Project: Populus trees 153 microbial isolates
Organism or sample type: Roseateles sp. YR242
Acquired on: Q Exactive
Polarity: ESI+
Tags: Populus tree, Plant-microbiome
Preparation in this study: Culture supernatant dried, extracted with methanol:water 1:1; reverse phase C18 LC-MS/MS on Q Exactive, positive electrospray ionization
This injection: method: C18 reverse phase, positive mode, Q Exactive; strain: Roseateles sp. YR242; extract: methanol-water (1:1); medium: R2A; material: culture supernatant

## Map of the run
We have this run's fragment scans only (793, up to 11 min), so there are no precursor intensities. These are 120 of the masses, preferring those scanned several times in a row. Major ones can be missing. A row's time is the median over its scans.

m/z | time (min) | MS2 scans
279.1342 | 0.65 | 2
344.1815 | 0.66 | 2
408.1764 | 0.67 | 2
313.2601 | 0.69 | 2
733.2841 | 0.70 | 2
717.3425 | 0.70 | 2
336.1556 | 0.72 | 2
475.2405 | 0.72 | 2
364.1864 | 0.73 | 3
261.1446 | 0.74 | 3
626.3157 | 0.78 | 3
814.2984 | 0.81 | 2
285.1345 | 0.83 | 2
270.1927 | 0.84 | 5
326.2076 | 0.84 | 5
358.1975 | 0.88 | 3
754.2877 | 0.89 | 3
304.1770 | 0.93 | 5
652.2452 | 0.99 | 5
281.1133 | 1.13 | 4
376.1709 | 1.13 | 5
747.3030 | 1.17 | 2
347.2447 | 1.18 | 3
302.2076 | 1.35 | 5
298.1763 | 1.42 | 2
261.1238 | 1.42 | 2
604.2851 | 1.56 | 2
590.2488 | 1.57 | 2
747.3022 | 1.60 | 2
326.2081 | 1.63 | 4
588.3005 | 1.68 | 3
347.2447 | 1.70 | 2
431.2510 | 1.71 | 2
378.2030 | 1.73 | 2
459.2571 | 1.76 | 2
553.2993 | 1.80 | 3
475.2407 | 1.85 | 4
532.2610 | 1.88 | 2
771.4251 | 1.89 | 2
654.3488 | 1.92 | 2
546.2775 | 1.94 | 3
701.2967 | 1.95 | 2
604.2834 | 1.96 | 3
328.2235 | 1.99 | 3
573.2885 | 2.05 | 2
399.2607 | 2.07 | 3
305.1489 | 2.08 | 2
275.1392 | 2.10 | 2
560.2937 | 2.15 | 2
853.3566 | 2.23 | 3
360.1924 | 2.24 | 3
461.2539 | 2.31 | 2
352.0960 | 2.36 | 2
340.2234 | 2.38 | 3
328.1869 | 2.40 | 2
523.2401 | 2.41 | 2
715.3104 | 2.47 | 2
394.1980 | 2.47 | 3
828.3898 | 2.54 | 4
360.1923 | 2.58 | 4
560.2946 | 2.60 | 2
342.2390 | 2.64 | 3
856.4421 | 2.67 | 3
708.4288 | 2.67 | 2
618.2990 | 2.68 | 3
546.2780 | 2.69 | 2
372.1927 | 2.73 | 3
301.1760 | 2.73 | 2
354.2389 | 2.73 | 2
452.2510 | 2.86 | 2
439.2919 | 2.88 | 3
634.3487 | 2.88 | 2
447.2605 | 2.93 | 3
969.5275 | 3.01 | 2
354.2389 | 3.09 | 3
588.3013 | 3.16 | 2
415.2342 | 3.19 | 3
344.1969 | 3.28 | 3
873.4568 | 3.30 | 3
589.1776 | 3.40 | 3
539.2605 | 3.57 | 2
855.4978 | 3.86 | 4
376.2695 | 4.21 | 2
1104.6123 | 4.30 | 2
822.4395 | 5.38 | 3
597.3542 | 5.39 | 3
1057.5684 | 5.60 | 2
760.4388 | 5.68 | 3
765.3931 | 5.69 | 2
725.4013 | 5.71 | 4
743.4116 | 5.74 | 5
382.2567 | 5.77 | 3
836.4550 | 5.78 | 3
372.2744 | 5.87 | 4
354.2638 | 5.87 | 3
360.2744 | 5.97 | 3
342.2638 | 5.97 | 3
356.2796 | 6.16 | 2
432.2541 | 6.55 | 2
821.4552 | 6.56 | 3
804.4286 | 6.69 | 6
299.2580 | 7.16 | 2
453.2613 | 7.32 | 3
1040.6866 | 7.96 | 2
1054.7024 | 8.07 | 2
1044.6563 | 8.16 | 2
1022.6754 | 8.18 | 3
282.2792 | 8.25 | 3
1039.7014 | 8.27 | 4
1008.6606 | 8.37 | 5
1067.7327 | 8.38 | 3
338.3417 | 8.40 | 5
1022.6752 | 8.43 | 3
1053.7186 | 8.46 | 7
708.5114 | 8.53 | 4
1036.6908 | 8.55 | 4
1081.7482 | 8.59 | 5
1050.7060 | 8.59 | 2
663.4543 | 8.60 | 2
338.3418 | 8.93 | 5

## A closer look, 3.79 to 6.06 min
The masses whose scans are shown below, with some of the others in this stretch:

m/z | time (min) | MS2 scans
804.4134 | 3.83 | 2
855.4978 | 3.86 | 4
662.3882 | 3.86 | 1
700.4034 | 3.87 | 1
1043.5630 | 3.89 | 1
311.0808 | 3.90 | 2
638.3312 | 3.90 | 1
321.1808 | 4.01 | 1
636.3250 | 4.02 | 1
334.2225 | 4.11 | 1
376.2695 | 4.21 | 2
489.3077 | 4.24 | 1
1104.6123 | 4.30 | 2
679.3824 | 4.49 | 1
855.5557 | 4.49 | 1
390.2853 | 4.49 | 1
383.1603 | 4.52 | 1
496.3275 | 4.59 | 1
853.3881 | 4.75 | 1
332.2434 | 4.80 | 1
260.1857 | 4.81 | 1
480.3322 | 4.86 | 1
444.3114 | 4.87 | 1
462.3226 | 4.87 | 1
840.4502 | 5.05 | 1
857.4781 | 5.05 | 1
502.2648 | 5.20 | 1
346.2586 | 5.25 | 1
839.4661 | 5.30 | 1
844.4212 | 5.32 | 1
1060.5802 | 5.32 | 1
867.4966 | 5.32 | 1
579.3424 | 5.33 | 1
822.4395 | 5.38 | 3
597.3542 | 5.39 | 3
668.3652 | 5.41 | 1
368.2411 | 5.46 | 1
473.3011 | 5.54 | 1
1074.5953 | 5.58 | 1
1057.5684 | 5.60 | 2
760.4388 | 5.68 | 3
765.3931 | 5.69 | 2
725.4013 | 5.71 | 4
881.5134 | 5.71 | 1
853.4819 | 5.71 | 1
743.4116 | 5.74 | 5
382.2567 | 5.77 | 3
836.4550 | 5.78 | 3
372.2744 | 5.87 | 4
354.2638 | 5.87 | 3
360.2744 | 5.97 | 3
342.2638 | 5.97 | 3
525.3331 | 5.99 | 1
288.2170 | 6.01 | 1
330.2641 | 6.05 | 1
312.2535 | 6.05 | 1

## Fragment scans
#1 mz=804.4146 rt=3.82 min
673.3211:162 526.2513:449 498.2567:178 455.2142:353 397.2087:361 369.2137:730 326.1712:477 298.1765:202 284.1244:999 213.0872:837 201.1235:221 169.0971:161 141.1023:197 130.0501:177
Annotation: C38H58N7O12+; most likely C38H57N7O12 as [M+H]+. No structure assigned.
Peak assignments: 526.2513 C23H36N5O9+; 326.1712 C15H24N3O5+; 298.1765 C14H24N3O4+; 284.1244 C12H18N3O5+; 213.0872 C9H13N2O4+; 201.1235 C9H17N2O3+; 169.0971 C8H13N2O2+; 141.1023 C7H13N2O+; 130.0501 C5H8NO3+

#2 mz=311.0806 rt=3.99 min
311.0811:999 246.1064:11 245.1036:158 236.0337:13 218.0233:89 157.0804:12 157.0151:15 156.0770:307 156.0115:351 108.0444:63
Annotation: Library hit: Sulfadimethoxine; C12H14N4O4S; [M+H]+; COc1cc(NS(=O)(=O)c2ccc(N)cc2)nc(OC)n1.
Peak assignments: 311.0811 C12H15N4O4S+ (precursor); 245.1036 C12H13N4O2+ loss of H2O2S; 218.0233 C6H8N3O4S+ (piece *S(=O)(=O)Nc1cc(OC)nc(OC)n1); 156.0770 C6H10N3O2+ (piece *Nc1cc(OC)nc(OC)n1); 156.0115 C6H6NO2S+ (piece *S(=O)(=O)c1ccc(N)cc1); 108.0444 C6H6NO+

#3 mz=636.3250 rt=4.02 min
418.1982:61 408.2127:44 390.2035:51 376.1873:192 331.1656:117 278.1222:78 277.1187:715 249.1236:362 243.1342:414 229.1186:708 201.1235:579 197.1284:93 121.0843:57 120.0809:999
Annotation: C30H46N5O10+; most likely C30H45N5O10 as [M+H]+. No structure assigned. Likely class: Polypeptides.
Peak assignments: 418.1982 C21H28N3O6+; 408.2127 C20H30N3O6+; 390.2035 C20H28N3O5+; 376.1873 C19H26N3O5+; 331.1656 C18H23N2O4+; 277.1187 C14H17N2O4+; 249.1236 C13H17N2O3+; 243.1342 C11H19N2O4+; 229.1186 C10H17N2O4+; 201.1235 C9H17N2O3+; 197.1284 C10H17N2O2+

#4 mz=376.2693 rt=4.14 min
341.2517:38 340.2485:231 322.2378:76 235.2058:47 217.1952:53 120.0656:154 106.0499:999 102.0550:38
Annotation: C19H38NO6+; most likely C19H37NO6 as [M+H]+. No structure assigned.
Peak assignments: 340.2485 C19H34NO4+ loss of 2 H2O; 322.2378 C19H32NO3+ loss of 3 H2O; 235.2058 C16H27O+; 217.1952 C16H25+; 106.0499 C3H8NO3+

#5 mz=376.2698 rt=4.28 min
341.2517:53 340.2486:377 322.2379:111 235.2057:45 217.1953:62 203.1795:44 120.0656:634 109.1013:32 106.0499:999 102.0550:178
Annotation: C19H38NO6+; most likely C19H37NO6 as [M+H]+. No structure assigned.
Peak assignments: 340.2486 C19H34NO4+ loss of 2 H2O; 322.2379 C19H32NO3+ loss of 3 H2O; 235.2057 C16H27O+; 217.1953 C16H25+; 203.1795 C15H23+; 106.0499 C3H8NO3+; 102.0550 C4H8NO2+

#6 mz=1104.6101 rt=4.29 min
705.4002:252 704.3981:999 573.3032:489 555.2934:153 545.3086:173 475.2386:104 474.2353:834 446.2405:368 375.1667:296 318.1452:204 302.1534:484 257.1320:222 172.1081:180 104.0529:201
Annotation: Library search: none. No formula scored well. By mass alone: 172.1081 C7H14N3O2+.

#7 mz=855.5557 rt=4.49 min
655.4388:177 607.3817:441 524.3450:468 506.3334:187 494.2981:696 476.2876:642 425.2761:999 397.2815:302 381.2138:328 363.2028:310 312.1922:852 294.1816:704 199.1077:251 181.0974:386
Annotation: Tentative composition C41H75N8O11+.
Peak assignments: 655.4388 C32H59N6O8+; 294.1816 C15H24N3O3+; 199.1077 C9H15N2O3+; 181.0974 C9H13N2O2+

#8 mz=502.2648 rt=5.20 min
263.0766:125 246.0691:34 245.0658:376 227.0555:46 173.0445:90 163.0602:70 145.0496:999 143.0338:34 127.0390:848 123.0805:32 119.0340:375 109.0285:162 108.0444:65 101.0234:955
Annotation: C24H40NO10+; most likely C24H36O10 as [M+NH4]+. No structure assigned.
Peak assignments: 263.0766 C10H15O8+; 245.0658 C10H13O7+; 227.0555 C10H11O6+; 173.0445 C7H9O5+; 163.0602 C6H11O5+; 145.0496 C6H9O4+; 127.0390 C6H7O3+; 119.0340 C4H7O4+; 109.0285 C6H5O2+; 101.0234 C4H5O3+

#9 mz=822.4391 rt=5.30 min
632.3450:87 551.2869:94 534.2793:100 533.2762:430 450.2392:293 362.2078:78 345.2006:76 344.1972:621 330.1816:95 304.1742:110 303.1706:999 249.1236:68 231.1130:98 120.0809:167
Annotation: [M+H]+ of C42H59N7O10; a weak lead is Nobilamide A, CC=C(NC(=O)C(C)NC(=O)C(NC(=O)C(NC(=O)C(Cc1ccccc1)NC(=O)C(CC(C)C)NC(=O)C(Cc1ccccc1)NC(C)=O)C(C)O)C(C)C)C(=O)O or something close to it. Likely class: Carboxylic acids and derivatives.
Possible structures for C42H59N7O10 [M+H]+ (probability): Nobilamide A, CC=C(NC(=O)C(C)NC(=O)C(NC(=O)C(NC(=O)C(Cc1ccccc1)NC(=O)C(CC(C)C)NC(=O)C(Cc1ccccc1)NC(C)=O)C(C)O)C(C)C)C(=O)O: 0.36; something else: 0.64
Peak assignments: 344.1972 C19H26N3O3+; 330.1816 C18H24N3O3+; 303.1706 C17H23N2O3+; 249.1236 C13H17N2O3+; 231.1130 C13H15N2O2+

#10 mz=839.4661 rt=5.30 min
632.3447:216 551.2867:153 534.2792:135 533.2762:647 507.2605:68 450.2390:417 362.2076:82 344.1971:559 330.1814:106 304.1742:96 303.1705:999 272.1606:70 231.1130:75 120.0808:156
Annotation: Comes out with scan 9, and the two masses fit one molecule, C42H59N7O10, as [M+H]+ there and [M+NH4]+ here. That would make the ion C42H63N8O10+.
Possible structures for C42H59N7O10 [M+NH4]+ (probability): Nobilamide A, CC=C(NC(=O)C(C)NC(=O)C(NC(=O)C(NC(=O)C(Cc1ccccc1)NC(=O)C(CC(C)C)NC(=O)C(Cc1ccccc1)NC(C)=O)C(C)O)C(C)C)C(=O)O: 0.20; something else: 0.80
Peak assignments: 344.1971 C19H26N3O3+; 330.1814 C18H24N3O3+; 303.1705 C17H23N2O3+; 272.1606 C12H22N3O4+; 231.1130 C13H15N2O2+

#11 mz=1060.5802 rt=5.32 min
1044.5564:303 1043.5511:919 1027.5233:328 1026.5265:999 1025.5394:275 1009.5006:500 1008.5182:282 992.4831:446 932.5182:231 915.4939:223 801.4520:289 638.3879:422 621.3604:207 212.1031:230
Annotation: C48H78N13O14+; most likely C48H74N12O14 as [M+NH4]+. No structure assigned.
Peak assignments: 1043.5511 C48H75N12O14+ loss of NH3; 1025.5394 C48H73N12O13+ loss of H2O + NH3; 212.1031 C9H14N3O3+

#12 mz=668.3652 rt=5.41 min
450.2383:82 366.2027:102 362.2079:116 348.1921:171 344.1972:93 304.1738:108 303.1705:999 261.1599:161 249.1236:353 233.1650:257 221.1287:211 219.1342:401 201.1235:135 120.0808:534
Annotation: C35H50N5O8+; most likely C35H49N5O8 as [M+H]+. No structure assigned. Likely class: Carboxylic acids and derivatives.
Possible structures for C35H49N5O8 [M+H]+ (probability): CC(=O)NC(Cc1ccccc1)C(=O)NC(CC(C)C)C(=O)NC(Cc1ccccc1)C(=O)NC(C(=O)NC(C(=O)O)C(C)C)C(C)O (in silico): 0.16; something else: 0.84
Peak assignments: 450.2383 C26H32N3O4+; 366.2027 C18H28N3O5+; 362.2079 C19H28N3O4+; 348.1921 C18H26N3O4+; 344.1972 C19H26N3O3+; 303.1705 C17H23N2O3+; 261.1599 C15H21N2O2+; 249.1236 C13H17N2O3+; 233.1650 C14H21N2O+; 221.1287 C12H17N2O2+; 219.1342 C9H19N2O4+; 201.1235 C9H17N2O3+

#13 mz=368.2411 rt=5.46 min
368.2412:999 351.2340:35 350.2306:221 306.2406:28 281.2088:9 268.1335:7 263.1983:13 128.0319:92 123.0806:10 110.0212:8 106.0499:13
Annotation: C18H35NNaO5+; most likely C18H35NO5 as [M+Na]+. No structure assigned.
Peak assignments: 368.2412 C18H35NNaO5+ (precursor); 350.2306 C18H33NNaO4+ loss of H2O; 306.2406 C17H33NNaO2+ loss of CH2O3; 281.2088 C15H30NaO3+ loss of C3H5NO2; 263.1983 C15H28NaO2+; 128.0319 C3H7NNaO3+; 123.0806 C8H11O+; 106.0499 C3H8NO3+

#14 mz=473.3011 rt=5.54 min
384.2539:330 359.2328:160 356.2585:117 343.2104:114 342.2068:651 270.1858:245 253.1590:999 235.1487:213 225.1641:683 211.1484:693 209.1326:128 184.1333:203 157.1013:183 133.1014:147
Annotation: Best formula C27H40N2O5 as [M+H]+; not identified further.
Peak assignments: 384.2539 C24H34NO3+ loss of C3H7NO2; 359.2328 C21H31N2O3+; 356.2585 C23H34NO2+; 342.2068 C21H28NO3+; 270.1858 C18H24NO+; 253.1590 C18H21O+; 235.1487 C18H19+; 225.1641 C17H21+; 211.1484 C16H19+; 209.1326 C16H17+; 184.1333 C10H18NO2+; 157.1013 C12H13+; 133.1014 C10H13+

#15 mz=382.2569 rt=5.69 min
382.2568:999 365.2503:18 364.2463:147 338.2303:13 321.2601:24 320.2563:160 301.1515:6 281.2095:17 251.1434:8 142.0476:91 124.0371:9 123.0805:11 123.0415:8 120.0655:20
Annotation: C19H37NNaO5+; most likely C19H37NO5 as [M+Na]+. No structure assigned. Likely class: Carboxylic acids and derivatives.
Possible structures for C19H37NO5 [M+Na]+ (probability): CCCCCCCCCCCCC(O)CC(=O)NC(C(=O)O)C(C)O (in silico): 0.14; something else: 0.86
Peak assignments: 382.2568 C19H37NNaO5+ (precursor); 364.2463 C19H35NNaO4+ loss of H2O; 338.2303 C17H33NNaO4+ loss of C2H4O; 320.2563 C18H35NNaO2+ loss of CH2O3; 281.2095 C15H30NaO3+; 142.0476 C4H9NNaO3+; 124.0371 C4H7NNaO2+; 123.0805 C8H11O+; 123.0415 C5H8NaO2+

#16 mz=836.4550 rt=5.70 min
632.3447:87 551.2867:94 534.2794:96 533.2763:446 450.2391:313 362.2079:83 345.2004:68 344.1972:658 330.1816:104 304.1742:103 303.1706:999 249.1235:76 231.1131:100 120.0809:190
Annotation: C43H62N7O10+; most likely C43H61N7O10 as [M+H]+. No structure assigned.
Peak assignments: 344.1972 C19H26N3O3+; 330.1816 C18H24N3O3+; 303.1706 C17H23N2O3+; 249.1235 C13H17N2O3+; 231.1131 C13H15N2O2+

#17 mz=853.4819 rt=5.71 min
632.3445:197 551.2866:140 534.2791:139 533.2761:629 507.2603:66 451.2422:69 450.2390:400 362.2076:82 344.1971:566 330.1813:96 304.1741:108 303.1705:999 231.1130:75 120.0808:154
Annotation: Appears at about the same time as scan 16, and together they fit one molecule, C43H61N7O10, as [M+H]+ there and [M+NH4]+ here. That would make the ion C43H65N8O10+.
Peak assignments: 362.2076 C19H28N3O4+; 344.1971 C19H26N3O3+; 330.1813 C18H24N3O3+; 303.1705 C17H23N2O3+; 231.1130 C13H15N2O2+

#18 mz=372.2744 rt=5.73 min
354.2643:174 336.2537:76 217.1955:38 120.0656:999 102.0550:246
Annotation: Level 3: related to the [M+H]+ ion of Thr-C15:0, CCCCCCCCCCCCCCC(=O)NC(C(=O)O)C(C)O, with +CO (+27.9949 Da). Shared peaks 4, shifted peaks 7. So [M+H]+ of C20H37NO5. The scaffold is a hypothesis.
Peak assignments: 354.2643 C20H36NO4+ loss of H2O; 336.2537 C20H34NO3+ loss of 2 H2O; 102.0550 C4H8NO2+

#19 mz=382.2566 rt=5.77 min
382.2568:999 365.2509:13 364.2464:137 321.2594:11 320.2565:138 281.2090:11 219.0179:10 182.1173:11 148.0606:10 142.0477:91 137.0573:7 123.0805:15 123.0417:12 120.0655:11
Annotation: C19H37NNaO5+; most likely C19H37NO5 as [M+Na]+. No structure assigned. Likely class: Carboxylic acids and derivatives.
Possible structures for C19H37NO5 [M+Na]+ (probability): CCCCCCCCCCCCC(O)CC(=O)NC(C(=O)O)C(C)O (in silico): 0.14; something else: 0.86
Peak assignments: 382.2568 C19H37NNaO5+ (precursor); 364.2464 C19H35NNaO4+ loss of H2O; 320.2565 C18H35NNaO2+ loss of CH2O3; 281.2090 C15H30NaO3+; 182.1173 C10H16NO2+; 148.0606 C5H10NO4+; 142.0477 C4H9NNaO3+; 137.0573 C6H10NaO2+; 123.0805 C8H11O+; 123.0417 C5H8NaO2+

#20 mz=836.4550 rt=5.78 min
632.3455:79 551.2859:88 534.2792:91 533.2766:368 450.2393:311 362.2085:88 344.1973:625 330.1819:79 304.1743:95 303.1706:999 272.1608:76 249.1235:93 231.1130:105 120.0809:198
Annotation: C43H62N7O10+; most likely C43H61N7O10 as [M+H]+. No structure assigned.
Peak assignments: 344.1973 C19H26N3O3+; 330.1819 C18H24N3O3+; 303.1706 C17H23N2O3+; 272.1608 C12H22N3O4+; 249.1235 C13H17N2O3+; 231.1130 C13H15N2O2+

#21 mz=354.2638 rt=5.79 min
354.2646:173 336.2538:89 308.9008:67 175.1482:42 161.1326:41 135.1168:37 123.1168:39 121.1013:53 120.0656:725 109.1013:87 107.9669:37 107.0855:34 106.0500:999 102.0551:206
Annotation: Comes out with scan 18, and together they fit one molecule, C20H37NO5, as [M+H]+ there and [M+H-H2O]+ here. The ion is then C20H36NO4+.
Peak assignments: 354.2646 C20H36NO4+ (precursor); 336.2538 C20H34NO3+ loss of H2O; 175.1482 C13H19+; 161.1326 C12H17+; 121.1013 C9H13+; 109.1013 C8H13+; 106.0500 C3H8NO3+; 102.0551 C4H8NO2+

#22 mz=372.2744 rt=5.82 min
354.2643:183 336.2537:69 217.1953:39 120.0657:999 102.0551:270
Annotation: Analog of Thr-C15:0 (CCCCCCCCCCCCCCC(=O)NC(C(=O)O)C(C)O); mass difference +27.9949, +CO. 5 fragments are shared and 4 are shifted. So [M+H]+ of C20H37NO5. The link is tentative.
Peak assignments: 354.2643 C20H36NO4+ loss of H2O; 336.2537 C20H34NO3+ loss of 2 H2O; 102.0551 C4H8NO2+

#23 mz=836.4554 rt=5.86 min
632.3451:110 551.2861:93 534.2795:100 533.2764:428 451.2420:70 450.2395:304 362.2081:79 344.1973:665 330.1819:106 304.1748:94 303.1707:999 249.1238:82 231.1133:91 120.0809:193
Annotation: C43H62N7O10+; most likely C43H61N7O10 as [M+H]+. No structure assigned.
Peak assignments: 344.1973 C19H26N3O3+; 330.1819 C18H24N3O3+; 303.1707 C17H23N2O3+; 249.1238 C13H17N2O3+; 231.1133 C13H15N2O2+

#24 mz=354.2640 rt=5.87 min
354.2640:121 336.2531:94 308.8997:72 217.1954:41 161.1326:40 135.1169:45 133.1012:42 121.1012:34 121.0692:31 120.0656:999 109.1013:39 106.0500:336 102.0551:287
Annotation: Elutes with scan 18, and together they fit one molecule, C20H37NO5, as [M+H]+ there and [M+H-H2O]+ here. So this ion is probably C20H36NO4+.
Peak assignments: 354.2640 C20H36NO4+ (precursor); 336.2531 C20H34NO3+ loss of H2O; 217.1954 C16H25+; 161.1326 C12H17+; 135.1169 C10H15+; 133.1012 C10H13+; 121.1012 C9H13+; 109.1013 C8H13+; 102.0551 C4H8NO2+

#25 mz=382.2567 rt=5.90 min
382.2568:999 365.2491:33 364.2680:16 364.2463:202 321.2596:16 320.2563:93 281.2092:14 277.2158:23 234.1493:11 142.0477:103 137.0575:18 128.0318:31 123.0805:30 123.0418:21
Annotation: C19H37NNaO5+; most likely C19H37NO5 as [M+Na]+. No structure assigned. Likely class: Carboxylic acids and derivatives.
Possible structures for C19H37NO5 [M+Na]+ (probability): CCCCCCCCCCCCC(O)CC(=O)NC(C(=O)O)C(C)O (in silico): 0.14; something else: 0.86
Peak assignments: 382.2568 C19H37NNaO5+ (precursor); 364.2463 C19H35NNaO4+ loss of H2O; 320.2563 C18H35NNaO2+ loss of CH2O3; 281.2092 C15H30NaO3+; 277.2158 C18H29O2+; 142.0477 C4H9NNaO3+; 137.0575 C6H10NaO2+; 128.0318 C3H7NNaO3+; 123.0805 C8H11O+; 123.0418 C5H8NaO2+

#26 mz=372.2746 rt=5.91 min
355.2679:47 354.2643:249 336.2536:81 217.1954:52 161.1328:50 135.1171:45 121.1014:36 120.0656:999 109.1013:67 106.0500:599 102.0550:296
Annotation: C20H38NO5+; most likely C20H37NO5 as [M+H]+. No structure assigned. Likely class: Carboxylic acids and derivatives.
Possible structures for C20H37NO5 [M+H]+ (probability): CCCCCCCCC(=O)CCCCCCC(=O)NC(C(=O)O)C(C)O (in silico): 0.05; something else: 0.95
Peak assignments: 354.2643 C20H36NO4+ loss of H2O; 336.2536 C20H34NO3+ loss of 2 H2O; 161.1328 C12H17+; 135.1171 C10H15+; 109.1013 C8H13+; 106.0500 C3H8NO3+; 102.0550 C4H8NO2+

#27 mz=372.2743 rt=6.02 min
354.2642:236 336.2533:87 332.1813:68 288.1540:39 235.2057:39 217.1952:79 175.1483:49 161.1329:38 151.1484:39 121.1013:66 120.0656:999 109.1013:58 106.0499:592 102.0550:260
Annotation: C20H38NO5+; most likely C20H37NO5 as [M+H]+. No structure assigned. Likely class: Carboxylic acids and derivatives.
Possible structures for C20H37NO5 [M+H]+ (probability): CCCCCCCCC(=O)CCCCCCC(=O)NC(C(=O)O)C(C)O (in silico): 0.05; something else: 0.95
Peak assignments: 354.2642 C20H36NO4+ loss of H2O; 336.2533 C20H34NO3+ loss of 2 H2O; 175.1483 C13H19+; 121.1013 C9H13+; 109.1013 C8H13+; 106.0499 C3H8NO3+; 102.0550 C4H8NO2+

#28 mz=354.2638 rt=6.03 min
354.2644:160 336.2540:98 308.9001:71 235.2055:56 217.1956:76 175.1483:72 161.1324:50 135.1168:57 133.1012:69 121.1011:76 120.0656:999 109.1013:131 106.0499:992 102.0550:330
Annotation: This mass peaks at the same time as that of scan 18, and the two masses fit one molecule, C20H37NO5, as [M+H]+ there and [M+H-H2O]+ here. So this ion is probably C20H36NO4+.
Peak assignments: 354.2644 C20H36NO4+ (precursor); 336.2540 C20H34NO3+ loss of H2O; 235.2055 C16H27O+; 217.1956 C16H25+; 175.1483 C13H19+; 161.1324 C12H17+; 135.1168 C10H15+; 133.1012 C10H13+; 121.1011 C9H13+; 109.1013 C8H13+; 106.0499 C3H8NO3+; 102.0550 C4H8NO2+

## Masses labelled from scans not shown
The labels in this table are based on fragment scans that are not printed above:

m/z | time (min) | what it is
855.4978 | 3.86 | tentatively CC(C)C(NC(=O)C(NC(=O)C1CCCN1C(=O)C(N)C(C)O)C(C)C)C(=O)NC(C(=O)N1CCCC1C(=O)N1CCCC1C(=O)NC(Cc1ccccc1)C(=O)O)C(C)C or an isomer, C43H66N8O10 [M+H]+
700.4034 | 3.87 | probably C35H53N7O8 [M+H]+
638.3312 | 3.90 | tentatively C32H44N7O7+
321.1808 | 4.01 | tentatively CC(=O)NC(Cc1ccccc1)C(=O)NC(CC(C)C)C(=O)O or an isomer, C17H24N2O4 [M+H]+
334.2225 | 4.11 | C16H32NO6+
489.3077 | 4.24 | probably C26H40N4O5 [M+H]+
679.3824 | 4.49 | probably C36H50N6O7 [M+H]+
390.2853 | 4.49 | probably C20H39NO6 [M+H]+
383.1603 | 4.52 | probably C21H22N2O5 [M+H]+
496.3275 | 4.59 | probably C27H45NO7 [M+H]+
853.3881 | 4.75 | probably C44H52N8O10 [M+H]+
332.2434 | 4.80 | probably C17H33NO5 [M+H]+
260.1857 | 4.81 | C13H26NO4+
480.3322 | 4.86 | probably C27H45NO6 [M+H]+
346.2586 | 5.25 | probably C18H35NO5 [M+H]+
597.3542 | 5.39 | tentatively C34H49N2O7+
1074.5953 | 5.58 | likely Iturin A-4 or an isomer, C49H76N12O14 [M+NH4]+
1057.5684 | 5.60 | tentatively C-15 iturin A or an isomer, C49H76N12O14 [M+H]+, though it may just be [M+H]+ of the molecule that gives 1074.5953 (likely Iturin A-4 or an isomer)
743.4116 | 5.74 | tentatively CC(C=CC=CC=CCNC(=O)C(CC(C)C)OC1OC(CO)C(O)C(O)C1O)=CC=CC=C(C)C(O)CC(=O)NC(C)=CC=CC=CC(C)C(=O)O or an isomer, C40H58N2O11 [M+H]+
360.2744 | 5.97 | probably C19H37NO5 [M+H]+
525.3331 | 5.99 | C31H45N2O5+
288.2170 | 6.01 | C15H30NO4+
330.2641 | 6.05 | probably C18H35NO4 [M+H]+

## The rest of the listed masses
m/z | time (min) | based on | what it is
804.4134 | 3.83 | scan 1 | probably C38H57N7O12 [M+H]+
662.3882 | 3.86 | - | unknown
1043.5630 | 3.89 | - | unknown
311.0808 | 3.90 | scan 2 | putatively Sulfadimethoxine, C12H14N4O4S [M+H]+, often an added standard
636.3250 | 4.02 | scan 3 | probably C30H45N5O10 [M+H]+
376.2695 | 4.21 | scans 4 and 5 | probably C19H37NO6 [M+H]+
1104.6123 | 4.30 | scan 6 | unknown
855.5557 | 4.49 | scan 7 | tentatively C41H75N8O11+
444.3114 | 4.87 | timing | probably [M+H-2H2O]+ of the molecule that gives 480.3322 (C27H45NO6)
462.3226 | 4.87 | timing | probably [M+H-H2O]+ of the molecule that gives 480.3322 (C27H45NO6)
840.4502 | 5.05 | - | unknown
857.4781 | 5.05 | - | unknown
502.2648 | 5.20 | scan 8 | probably C24H36O10 [M+NH4]+
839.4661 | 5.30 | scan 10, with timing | probably [M+NH4]+ of the molecule that gives 822.4395 (tentatively Nobilamide A or an isomer)
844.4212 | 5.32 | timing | probably [M+Na]+ of the molecule that gives 822.4395 (tentatively Nobilamide A or an isomer)
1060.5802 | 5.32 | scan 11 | probably C48H74N12O14 [M+NH4]+
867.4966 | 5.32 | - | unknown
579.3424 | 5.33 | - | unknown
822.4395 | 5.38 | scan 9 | tentatively Nobilamide A or an isomer, C42H59N7O10 [M+H]+
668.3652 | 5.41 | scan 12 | probably C35H49N5O8 [M+H]+
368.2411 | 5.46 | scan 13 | probably C18H35NO5 [M+Na]+
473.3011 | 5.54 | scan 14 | probably C27H40N2O5 [M+H]+
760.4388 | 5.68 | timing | probably [M+NH4]+ of the molecule that gives 743.4116 (C40H58N2O11)
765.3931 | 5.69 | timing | probably [M+Na]+ of the molecule that gives 743.4116 (C40H58N2O11)
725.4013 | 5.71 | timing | probably [M+H-H2O]+ of the molecule that gives 743.4116 (C40H58N2O11)
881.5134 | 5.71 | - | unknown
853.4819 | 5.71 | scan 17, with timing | probably [M+NH4]+ of the molecule that gives 836.4550 (C43H61N7O10)
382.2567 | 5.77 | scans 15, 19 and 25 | probably C19H37NO5 [M+Na]+
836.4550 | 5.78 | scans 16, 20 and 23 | probably C43H61N7O10 [M+H]+
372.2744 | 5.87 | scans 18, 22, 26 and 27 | probably C20H37NO5 [M+H]+
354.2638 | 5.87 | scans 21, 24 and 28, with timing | probably [M+H-H2O]+ of the molecule that gives 372.2744 (C20H37NO5)
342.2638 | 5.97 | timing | probably [M+H-H2O]+ of the molecule that gives 360.2744 (C19H37NO5)
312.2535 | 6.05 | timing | probably [M+H-H2O]+ of the molecule that gives 330.2641 (C18H35NO4)

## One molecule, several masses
- At 4.86 min, 3 masses probably come from one molecule, C27H45NO6: 480.3322 [M+H]+, 462.3226 [M+H-H2O]+ and 444.3114 [M+H-2H2O]+.
- At 5.38 min, 3 masses probably come from one molecule, tentatively Nobilamide A or an isomer (C42H59N7O10): 822.4395 [M+H]+, 844.4212 [M+Na]+ and 839.4661 [M+NH4]+.
- At 5.74 min, 4 masses probably come from one molecule, tentatively CC(C=CC=CC=CCNC(=O)C(CC(C)C)OC1OC(CO)C(O)C(O)C1O)=CC=CC=C(C)C(O)CC(=O)NC(C)=CC=CC=CC(C)C(=O)O or an isomer (C40H58N2O11): 743.4116 [M+H]+, 765.3931 [M+Na]+, 760.4388 [M+NH4]+ and 725.4013 [M+H-H2O]+.
- At 5.78 min, 2 masses probably come from one molecule, C43H61N7O10: 836.4550 [M+H]+ and 853.4819 [M+NH4]+.
- At 5.87 min, 2 masses probably come from one molecule, C20H37NO5: 372.2744 [M+H]+ and 354.2638 [M+H-H2O]+.
- At 5.97 min, 2 masses probably come from one molecule, C19H37NO5: 360.2744 [M+H]+ and 342.2638 [M+H-H2O]+.
- At 6.05 min, 2 masses probably come from one molecule, C18H35NO4: 330.2641 [M+H]+ and 312.2535 [M+H-H2O]+.